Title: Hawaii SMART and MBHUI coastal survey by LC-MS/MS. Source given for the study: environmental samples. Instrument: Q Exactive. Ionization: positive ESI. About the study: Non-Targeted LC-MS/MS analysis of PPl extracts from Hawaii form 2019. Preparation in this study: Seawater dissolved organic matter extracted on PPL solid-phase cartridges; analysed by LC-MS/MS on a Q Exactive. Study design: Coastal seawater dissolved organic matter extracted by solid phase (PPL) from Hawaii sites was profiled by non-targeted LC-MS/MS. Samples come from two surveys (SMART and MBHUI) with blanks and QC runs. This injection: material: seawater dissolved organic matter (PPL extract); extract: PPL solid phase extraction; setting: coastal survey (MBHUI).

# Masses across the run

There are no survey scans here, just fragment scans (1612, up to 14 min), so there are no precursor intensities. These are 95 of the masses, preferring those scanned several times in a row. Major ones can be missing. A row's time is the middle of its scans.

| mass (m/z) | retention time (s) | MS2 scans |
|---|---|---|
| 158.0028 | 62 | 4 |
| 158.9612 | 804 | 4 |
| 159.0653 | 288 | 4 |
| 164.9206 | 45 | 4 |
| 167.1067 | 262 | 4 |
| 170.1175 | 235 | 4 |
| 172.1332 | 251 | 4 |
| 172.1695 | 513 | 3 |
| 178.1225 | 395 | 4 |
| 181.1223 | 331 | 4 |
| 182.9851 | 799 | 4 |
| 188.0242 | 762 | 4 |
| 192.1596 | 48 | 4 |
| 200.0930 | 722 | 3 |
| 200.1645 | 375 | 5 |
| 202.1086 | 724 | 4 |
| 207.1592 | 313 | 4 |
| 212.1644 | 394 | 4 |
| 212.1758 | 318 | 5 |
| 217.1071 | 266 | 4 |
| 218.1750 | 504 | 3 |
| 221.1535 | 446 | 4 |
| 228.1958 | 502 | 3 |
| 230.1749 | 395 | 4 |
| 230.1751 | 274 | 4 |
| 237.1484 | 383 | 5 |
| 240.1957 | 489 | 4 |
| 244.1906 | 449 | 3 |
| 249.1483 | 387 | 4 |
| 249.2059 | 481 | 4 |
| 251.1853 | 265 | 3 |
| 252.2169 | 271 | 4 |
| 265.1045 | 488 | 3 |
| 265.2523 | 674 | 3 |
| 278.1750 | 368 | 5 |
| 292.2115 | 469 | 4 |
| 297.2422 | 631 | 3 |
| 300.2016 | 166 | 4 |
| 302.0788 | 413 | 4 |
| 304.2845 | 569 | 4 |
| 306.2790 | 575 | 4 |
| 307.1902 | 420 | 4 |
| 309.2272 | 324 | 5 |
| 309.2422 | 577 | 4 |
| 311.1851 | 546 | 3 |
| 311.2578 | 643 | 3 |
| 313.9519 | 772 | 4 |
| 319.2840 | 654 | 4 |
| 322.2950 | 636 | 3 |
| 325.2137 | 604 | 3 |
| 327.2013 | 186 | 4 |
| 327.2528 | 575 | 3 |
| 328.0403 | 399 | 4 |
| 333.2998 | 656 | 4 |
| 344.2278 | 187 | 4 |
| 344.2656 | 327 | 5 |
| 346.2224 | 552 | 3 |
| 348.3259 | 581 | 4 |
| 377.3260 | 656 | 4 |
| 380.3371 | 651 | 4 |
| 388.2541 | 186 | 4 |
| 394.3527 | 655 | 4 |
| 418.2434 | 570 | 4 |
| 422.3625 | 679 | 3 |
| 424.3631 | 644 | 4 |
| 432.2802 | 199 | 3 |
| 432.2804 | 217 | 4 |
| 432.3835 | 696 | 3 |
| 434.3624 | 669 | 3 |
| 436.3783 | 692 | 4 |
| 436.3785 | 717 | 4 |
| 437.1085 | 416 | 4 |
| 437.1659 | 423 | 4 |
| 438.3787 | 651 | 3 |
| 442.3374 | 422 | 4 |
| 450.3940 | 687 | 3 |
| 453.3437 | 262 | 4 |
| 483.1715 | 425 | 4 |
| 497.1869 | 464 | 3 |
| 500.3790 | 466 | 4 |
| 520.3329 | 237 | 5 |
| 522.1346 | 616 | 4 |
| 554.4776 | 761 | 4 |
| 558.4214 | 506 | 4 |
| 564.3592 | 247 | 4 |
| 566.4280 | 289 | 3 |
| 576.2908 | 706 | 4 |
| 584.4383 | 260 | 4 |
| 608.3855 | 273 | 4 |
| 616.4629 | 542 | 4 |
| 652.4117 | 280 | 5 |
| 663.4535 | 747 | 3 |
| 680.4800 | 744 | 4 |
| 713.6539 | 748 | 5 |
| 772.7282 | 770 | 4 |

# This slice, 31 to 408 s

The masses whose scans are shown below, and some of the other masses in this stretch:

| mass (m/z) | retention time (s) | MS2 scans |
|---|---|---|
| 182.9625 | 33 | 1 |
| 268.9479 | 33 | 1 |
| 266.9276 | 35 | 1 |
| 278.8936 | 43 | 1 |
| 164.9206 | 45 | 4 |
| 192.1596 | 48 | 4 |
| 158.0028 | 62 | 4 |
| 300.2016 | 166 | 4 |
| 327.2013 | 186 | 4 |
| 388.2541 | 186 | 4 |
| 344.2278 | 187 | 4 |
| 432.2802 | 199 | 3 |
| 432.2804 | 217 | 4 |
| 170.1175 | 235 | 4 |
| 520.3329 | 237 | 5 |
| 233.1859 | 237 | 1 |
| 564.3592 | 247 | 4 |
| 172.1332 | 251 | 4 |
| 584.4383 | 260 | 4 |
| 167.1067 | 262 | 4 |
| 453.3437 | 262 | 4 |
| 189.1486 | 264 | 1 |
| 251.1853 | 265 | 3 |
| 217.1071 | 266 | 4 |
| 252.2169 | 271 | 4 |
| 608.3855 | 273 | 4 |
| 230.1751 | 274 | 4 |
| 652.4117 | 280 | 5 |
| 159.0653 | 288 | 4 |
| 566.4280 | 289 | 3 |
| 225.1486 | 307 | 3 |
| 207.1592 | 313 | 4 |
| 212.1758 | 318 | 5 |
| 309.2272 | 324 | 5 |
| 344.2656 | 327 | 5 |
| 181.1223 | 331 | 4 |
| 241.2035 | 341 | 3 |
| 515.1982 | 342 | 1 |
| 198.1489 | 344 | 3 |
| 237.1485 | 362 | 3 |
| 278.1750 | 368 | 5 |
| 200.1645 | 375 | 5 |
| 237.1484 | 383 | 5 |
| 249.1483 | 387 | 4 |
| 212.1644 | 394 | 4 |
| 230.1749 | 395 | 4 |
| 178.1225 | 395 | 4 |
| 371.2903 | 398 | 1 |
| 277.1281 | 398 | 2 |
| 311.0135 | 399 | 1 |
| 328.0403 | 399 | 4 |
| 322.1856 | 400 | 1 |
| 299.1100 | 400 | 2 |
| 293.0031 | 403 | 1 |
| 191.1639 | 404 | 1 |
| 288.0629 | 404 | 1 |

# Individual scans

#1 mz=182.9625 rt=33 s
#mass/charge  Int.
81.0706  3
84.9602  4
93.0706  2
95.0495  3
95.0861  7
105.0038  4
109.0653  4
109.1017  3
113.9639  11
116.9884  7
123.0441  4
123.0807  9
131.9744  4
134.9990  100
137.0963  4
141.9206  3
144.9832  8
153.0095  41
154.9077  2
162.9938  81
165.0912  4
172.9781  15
Not annotated.

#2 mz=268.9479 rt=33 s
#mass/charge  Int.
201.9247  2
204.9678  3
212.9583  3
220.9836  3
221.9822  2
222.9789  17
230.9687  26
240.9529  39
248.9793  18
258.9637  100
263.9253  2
Reads as inorganic or metal-containing ion. Confidence 0.80.

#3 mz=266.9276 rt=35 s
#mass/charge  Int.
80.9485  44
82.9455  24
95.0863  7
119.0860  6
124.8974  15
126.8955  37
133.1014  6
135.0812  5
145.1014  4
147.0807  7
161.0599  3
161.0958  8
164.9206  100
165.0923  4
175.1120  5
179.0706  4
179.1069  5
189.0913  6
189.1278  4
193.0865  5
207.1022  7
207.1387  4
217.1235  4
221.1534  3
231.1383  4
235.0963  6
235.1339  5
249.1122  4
No confident match or formula.

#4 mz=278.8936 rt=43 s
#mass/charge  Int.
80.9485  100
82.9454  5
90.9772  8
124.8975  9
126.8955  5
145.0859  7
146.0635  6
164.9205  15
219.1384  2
Reads as inorganic or metal-containing ion. Confidence 0.80.

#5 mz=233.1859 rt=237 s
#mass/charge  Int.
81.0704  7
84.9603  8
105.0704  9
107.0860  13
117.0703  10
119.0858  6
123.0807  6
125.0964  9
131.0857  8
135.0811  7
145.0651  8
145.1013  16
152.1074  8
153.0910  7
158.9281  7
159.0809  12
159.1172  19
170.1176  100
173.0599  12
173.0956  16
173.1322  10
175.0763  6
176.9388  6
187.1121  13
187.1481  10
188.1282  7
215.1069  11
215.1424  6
Likely formula C11H21NO3 ([M+NH4]+, ion C11H25N2O3+). A better scan would help confirm this. Confidence 0.80.
Peak formulas, by exact mass:
  188.1282 C9H18NO3+ loss of C2H7N
  170.1176 C9H16NO2+
  152.1074 C9H14NO+
  125.0964 C8H13O+
  123.0807 C8H11O+
  119.0858 C9H11+
  117.0703 C9H9+
  107.0860 C8H11+
  105.0704 C8H9+
  81.0704 C6H9+

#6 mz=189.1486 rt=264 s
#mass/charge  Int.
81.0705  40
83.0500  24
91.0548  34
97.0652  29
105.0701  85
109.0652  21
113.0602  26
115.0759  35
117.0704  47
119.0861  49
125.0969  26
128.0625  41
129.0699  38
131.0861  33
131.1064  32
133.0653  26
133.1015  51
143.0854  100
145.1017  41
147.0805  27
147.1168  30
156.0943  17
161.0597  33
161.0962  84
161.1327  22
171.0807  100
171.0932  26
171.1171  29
Likely formula C10H20O3 ([M+H]+, ion C10H21O3+).

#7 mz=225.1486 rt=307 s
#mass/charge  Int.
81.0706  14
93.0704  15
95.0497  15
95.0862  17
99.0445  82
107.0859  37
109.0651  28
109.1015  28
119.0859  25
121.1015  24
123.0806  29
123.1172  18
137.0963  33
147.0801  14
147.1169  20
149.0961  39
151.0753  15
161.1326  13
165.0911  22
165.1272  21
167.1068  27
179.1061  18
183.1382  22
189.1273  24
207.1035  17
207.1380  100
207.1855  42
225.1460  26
Likely formula C13H20O3 ([M+H]+, ion C13H21O3+). Confidence 0.88.
Peak formulas, by exact mass:
  207.1380 C13H19O2+ loss of H2O
  189.1273 C13H17O+ loss of 2 H2O
  183.1382 C11H19O2+ loss of C2H2O
  167.1068 C10H15O2+ loss of C3H6O
  165.1272 C11H17O+ loss of C2H4O2
  165.0911 C10H13O2+ loss of C3H8O
  161.1326 C12H17+ loss of CH2O2 + H2O
  151.0753 C9H11O2+ loss of C4H10O
  149.0961 C10H13O+ loss of C3H8O2
  147.1169 C11H15+ loss of C2H6O3
  147.0801 C10H11O+
  137.0963 C9H13O+ loss of C4H8O2
  123.1172 C9H15+
  123.0806 C8H11O+
  119.0859 C9H11+
  109.1015 C8H13+
  109.0651 C7H9O+
  107.0859 C8H11+
  99.0445 C5H7O2+
  95.0862 C7H11+
  95.0497 C6H7O+
  93.0704 C7H9+
  81.0706 C6H9+

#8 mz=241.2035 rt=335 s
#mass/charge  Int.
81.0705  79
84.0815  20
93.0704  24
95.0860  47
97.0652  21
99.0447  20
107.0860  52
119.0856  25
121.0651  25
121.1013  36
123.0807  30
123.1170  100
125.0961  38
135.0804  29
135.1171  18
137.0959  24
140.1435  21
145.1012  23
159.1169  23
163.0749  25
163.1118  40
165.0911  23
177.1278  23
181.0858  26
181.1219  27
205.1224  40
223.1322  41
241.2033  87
Small ions: 140.1435 C9H18N+, 84.0815 C5H10N+.

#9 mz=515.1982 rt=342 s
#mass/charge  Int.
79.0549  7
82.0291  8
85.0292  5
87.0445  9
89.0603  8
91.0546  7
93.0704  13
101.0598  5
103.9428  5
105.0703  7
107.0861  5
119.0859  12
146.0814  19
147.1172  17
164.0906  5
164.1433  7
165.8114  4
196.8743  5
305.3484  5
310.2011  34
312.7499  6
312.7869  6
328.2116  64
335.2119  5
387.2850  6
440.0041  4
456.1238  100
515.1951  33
Small ions: 164.1433 C11H18N+, 147.1172 C11H15+, 146.0814 C6H12NO3+, 119.0859 C9H11+, 105.0703 C8H9+, 101.0598 C5H9O2+, 93.0704 C7H9+, 91.0546 C7H7+, 89.0603 C4H9O2+, 87.0445 C4H7O2+, 82.0291 C4H4NO+, 79.0549 C6H7+.

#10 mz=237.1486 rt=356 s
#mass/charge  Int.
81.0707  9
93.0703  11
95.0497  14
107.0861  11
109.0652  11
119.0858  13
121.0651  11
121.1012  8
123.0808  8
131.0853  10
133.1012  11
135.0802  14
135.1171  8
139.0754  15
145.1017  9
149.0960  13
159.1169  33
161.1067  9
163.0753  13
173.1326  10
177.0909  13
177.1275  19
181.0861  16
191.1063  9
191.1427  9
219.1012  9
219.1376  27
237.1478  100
Likely formula C14H20O3 ([M+H]+, ion C14H21O3+). Confidence 0.89.
Peak formulas, by exact mass:
  237.1478 C14H21O3+ precursor
  191.1427 C13H19O+ loss of CH2O2
  191.1063 C12H15O2+ loss of C2H6O
  181.0861 C10H13O3+ loss of C4H8
  177.1275 C12H17O+ loss of C2H4O2
  177.0909 C11H13O2+ loss of C3H8O
  173.1326 C13H17+ loss of CH2O2 + H2O
  163.0753 C10H11O2+ loss of C4H10O
  159.1169 C12H15+ loss of C2H6O3
  149.0960 C10H13O+ loss of C4H8O2
  145.1017 C11H13+ loss of C3H8O3
  139.0754 C8H11O2+ loss of C6H10O
  135.1171 C10H15+
  135.0802 C9H11O+
  133.1012 C10H13+
  131.0853 C10H11+
  123.0808 C8H11O+
  121.0651 C8H9O+
  119.0858 C9H11+
  109.0652 C7H9O+
  107.0861 C8H11+
  95.0497 C6H7O+
  93.0703 C7H9+
  81.0707 C6H9+

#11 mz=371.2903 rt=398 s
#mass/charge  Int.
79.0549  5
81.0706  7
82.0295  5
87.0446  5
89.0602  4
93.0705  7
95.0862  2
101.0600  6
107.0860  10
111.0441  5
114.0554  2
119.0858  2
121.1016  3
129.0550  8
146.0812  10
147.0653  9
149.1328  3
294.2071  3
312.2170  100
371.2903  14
Best ion formula, uncertain: C20H39N2O4+. Confidence 0.69.
Peak formulas, by exact mass:
  371.2903 C20H39N2O4+ precursor
  312.2170 C17H30NO4+ loss of C3H9N
  147.0653 C6H11O4+
  146.0812 C6H12NO3+
  129.0550 C6H9O3+
  111.0441 C6H7O2+
  107.0860 C8H11+
  101.0600 C5H9O2+
  93.0705 C7H9+
  87.0446 C4H7O2+
  82.0295 C4H4NO+
  81.0706 C6H9+
  79.0549 C6H7+

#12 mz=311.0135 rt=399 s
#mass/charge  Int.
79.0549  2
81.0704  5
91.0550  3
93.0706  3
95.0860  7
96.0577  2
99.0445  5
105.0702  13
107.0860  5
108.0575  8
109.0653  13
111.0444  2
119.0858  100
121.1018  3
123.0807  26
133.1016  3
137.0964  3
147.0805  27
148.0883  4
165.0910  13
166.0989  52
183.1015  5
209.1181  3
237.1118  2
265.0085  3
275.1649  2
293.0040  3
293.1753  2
Small ions: 109.0653 C7H9O+, 107.0860 C8H11+, 105.0702 C8H9+, 95.0860 C7H11+.

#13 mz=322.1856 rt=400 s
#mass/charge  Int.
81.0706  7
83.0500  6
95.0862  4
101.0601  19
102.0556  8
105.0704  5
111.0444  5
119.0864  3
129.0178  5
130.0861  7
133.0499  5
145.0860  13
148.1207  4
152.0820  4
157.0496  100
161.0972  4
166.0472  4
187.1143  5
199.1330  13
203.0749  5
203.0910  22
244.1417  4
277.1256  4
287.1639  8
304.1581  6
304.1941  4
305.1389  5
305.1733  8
Likely formula C14H24O7 ([M+NH4]+, ion C14H28NO7+). Confidence 0.85.
Peak formulas, by exact mass:
  199.1330 C11H19O3+
  157.0496 C7H9O4+
  145.0860 C7H13O3+
  133.0499 C5H9O4+
  129.0178 C5H5O4+
  111.0444 C6H7O2+
  105.0704 C8H9+
  101.0601 C5H9O2+
  83.0500 C5H7O+
  81.0706 C6H9+

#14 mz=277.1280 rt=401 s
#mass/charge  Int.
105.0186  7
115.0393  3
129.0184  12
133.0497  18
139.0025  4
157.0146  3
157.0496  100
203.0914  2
C12H20O7, seen as [M+H]+. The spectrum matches Triethyl citrate, C(C)OC(=O)C(O)(CC(=O)OCC)CC(=O)OCC (MSI level 2).
Peak formulas, by exact mass:
  203.0914 C9H15O5+ loss of C3H6O2
  157.0496 C7H9O4+
  133.0497 C5H9O4+
  129.0184 C5H5O4+
  115.0393 C5H7O3+
  105.0186 C3H5O4+

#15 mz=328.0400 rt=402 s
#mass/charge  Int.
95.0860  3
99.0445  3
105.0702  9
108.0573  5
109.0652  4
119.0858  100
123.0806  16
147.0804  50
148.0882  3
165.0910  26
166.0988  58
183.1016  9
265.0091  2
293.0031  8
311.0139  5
Ranked ion formulas (unconfirmed): C14H15ClNO4S+ 0.08. Small ions: 123.0806 C8H11O+, 119.0858 C9H11+, 105.0702 C8H9+.

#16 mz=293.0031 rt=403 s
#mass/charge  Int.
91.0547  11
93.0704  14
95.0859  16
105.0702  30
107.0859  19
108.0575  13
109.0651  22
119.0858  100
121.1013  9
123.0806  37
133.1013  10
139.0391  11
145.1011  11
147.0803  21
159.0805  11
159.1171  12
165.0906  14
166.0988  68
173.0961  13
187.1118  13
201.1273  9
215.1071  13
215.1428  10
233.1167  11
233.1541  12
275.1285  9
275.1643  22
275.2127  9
Small ions: 91.0547 C7H7+.

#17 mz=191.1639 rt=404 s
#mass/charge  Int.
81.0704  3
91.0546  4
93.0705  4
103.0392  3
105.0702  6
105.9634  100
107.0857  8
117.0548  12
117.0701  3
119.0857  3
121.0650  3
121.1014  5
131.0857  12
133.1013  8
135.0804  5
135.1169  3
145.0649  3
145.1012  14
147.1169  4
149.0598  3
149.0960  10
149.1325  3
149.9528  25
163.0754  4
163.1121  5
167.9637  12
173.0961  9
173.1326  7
Best ion formula, uncertain: C10H23O3+. This spectrum alone may not be enough to confirm it. Much of the strong signal is not assigned to this ion.

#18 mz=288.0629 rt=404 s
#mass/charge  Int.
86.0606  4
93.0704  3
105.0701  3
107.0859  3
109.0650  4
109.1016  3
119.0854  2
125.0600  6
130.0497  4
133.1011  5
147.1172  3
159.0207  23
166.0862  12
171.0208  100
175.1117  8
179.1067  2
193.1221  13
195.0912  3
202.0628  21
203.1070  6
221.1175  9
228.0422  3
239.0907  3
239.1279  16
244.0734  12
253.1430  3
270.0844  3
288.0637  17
Ranked ion formulas (unconfirmed): C11H15NO6P+ 0.85. If right, neutral C11H14NO6P, [M+H]+. If C11H15NO6P+: assigned product ions: 244.0734 C10H15NO4P+, 202.0628 C8H13NO3P+, 171.0208 C7H8O3P+, 166.0862 C9H12NO2+, 159.0207 C6H8O3P+, 133.1011 C10H13+, 130.0497 C5H8NO3+, 125.0600 C7H9O2+. Precursor loses CO2 to 244.0734, C3H2O3 to 202.0628, C5H7NO3 to 159.0207.

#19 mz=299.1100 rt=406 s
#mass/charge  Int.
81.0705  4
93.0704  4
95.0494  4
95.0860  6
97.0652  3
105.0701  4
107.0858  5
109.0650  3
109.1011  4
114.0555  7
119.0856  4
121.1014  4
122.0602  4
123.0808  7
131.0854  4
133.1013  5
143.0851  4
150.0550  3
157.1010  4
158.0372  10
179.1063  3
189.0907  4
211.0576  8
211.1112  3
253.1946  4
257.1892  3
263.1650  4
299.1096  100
Comes out with scan 14, and together they fit one molecule, C12H20O7, as [M+H]+ there and [M+Na]+ here. Likely Triethyl citrate, CCOC(=O)CC(O)(CC(=O)OCC)C(=O)OCC or a close isomer (C12H20O7, [M+Na]+). Confidence 0.71.
Peak formulas, by exact mass:
  299.1096 C12H20NaO7+ precursor
  211.0576 C8H12NaO5+ loss of C4H8O2
  179.1063 C11H15O2+
  158.0372 C10H6O2+•
  157.1010 C12H13+
  143.0851 C11H11+
  133.1013 C10H13+
  131.0854 C10H11+
  123.0808 C8H11O+
  119.0856 C9H11+
  109.1011 C8H13+
  109.0650 C7H9O+
  107.0858 C8H11+
  105.0701 C8H9+
  97.0652 C6H9O+
  95.0860 C7H11+
  95.0494 C6H7O+
  93.0704 C7H9+
  81.0705 C6H9+
Ranked candidates for C12H20O7 [M+Na]+:
  Triethyl citrate, CCOC(=O)CC(O)(CC(=O)OCC)C(=O)OCC, p=35%
  not listed, p=65%

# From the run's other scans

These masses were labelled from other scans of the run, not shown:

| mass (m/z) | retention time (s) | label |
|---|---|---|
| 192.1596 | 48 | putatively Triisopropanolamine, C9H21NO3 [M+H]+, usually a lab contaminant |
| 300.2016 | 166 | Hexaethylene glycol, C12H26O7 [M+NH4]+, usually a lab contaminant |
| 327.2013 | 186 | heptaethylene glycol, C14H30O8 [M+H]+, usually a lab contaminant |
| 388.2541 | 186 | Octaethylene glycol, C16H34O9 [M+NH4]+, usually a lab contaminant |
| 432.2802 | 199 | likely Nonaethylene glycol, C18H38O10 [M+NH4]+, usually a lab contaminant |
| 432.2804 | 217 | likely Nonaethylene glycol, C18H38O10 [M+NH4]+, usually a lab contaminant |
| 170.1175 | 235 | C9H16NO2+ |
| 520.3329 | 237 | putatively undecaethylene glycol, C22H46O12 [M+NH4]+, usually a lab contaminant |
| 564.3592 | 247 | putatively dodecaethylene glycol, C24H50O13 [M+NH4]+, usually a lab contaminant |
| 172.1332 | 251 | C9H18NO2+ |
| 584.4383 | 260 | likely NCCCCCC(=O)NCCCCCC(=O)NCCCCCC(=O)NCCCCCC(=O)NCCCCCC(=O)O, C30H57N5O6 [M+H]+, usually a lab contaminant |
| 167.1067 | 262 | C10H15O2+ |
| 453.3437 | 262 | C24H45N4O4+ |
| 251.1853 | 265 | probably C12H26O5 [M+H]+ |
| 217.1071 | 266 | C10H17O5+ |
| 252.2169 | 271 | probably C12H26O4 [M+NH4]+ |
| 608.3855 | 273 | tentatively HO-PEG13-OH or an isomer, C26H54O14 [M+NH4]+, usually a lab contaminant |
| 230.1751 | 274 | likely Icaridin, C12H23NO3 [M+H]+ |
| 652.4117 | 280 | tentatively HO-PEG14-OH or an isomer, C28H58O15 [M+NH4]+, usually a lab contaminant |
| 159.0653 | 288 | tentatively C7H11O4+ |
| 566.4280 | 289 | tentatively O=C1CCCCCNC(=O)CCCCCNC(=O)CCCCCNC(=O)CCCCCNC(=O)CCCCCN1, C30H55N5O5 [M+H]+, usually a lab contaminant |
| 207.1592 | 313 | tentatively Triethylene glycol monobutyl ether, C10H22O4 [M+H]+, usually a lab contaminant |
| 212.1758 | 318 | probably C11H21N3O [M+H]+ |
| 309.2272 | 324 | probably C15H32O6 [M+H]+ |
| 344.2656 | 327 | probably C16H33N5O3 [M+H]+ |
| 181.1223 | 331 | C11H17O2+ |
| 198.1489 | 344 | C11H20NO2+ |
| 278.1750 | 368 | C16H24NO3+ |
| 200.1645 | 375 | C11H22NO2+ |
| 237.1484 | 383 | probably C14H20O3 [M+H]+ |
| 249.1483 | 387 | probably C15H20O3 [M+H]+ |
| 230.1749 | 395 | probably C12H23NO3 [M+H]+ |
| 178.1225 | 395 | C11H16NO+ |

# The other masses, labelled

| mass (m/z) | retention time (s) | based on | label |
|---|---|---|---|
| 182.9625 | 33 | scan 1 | unlabelled |
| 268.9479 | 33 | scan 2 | probably an inorganic or metal-containing ion |
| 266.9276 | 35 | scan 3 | unlabelled |
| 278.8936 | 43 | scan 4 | probably an inorganic or metal-containing ion |
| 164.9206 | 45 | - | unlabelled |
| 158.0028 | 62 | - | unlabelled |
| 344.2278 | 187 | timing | probably [M+NH4]+ of the molecule that gives 327.2013 (heptaethylene glycol), usually a lab contaminant |
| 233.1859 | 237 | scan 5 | probably C11H21NO3 [M+NH4]+ |
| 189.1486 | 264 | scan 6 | probably C10H20O3 [M+H]+ |
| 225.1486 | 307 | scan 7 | probably C13H20O3 [M+H]+ |
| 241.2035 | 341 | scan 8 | unlabelled |
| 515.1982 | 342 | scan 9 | unlabelled |
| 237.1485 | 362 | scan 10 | probably C14H20O3 [M+H]+ |
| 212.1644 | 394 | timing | probably [M+H-H2O]+ of the molecule that gives 230.1749 (C12H23NO3) |
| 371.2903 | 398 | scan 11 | tentatively C20H39N2O4+ |
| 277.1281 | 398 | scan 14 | putatively Triethyl citrate, C12H20O7 [M+H]+, usually a lab contaminant |
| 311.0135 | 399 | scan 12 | unlabelled |
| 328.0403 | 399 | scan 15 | unlabelled |
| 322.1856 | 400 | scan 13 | probably C14H24O7 [M+NH4]+ |
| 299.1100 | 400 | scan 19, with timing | probably [M+Na]+ of the molecule that gives 277.1281 (putatively Triethyl citrate), usually a lab contaminant |
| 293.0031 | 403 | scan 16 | unlabelled |
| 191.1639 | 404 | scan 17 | tentatively C10H23O3+ (the spectrum may be mixed) |
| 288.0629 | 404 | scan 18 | unlabelled |

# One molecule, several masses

- At 186 s, 2 masses probably come from one molecule, heptaethylene glycol (C14H30O8), usually a lab contaminant: 327.2013 [M+H]+ and 344.2278 [M+NH4]+.
- At 395 s, 2 masses probably come from one molecule, C12H23NO3: 230.1749 [M+H]+ and 212.1644 [M+H-H2O]+.
- At 398 s, 2 masses probably come from one molecule, putatively Triethyl citrate (C12H20O7), usually a lab contaminant: 277.1281 [M+H]+ and 299.1100 [M+Na]+.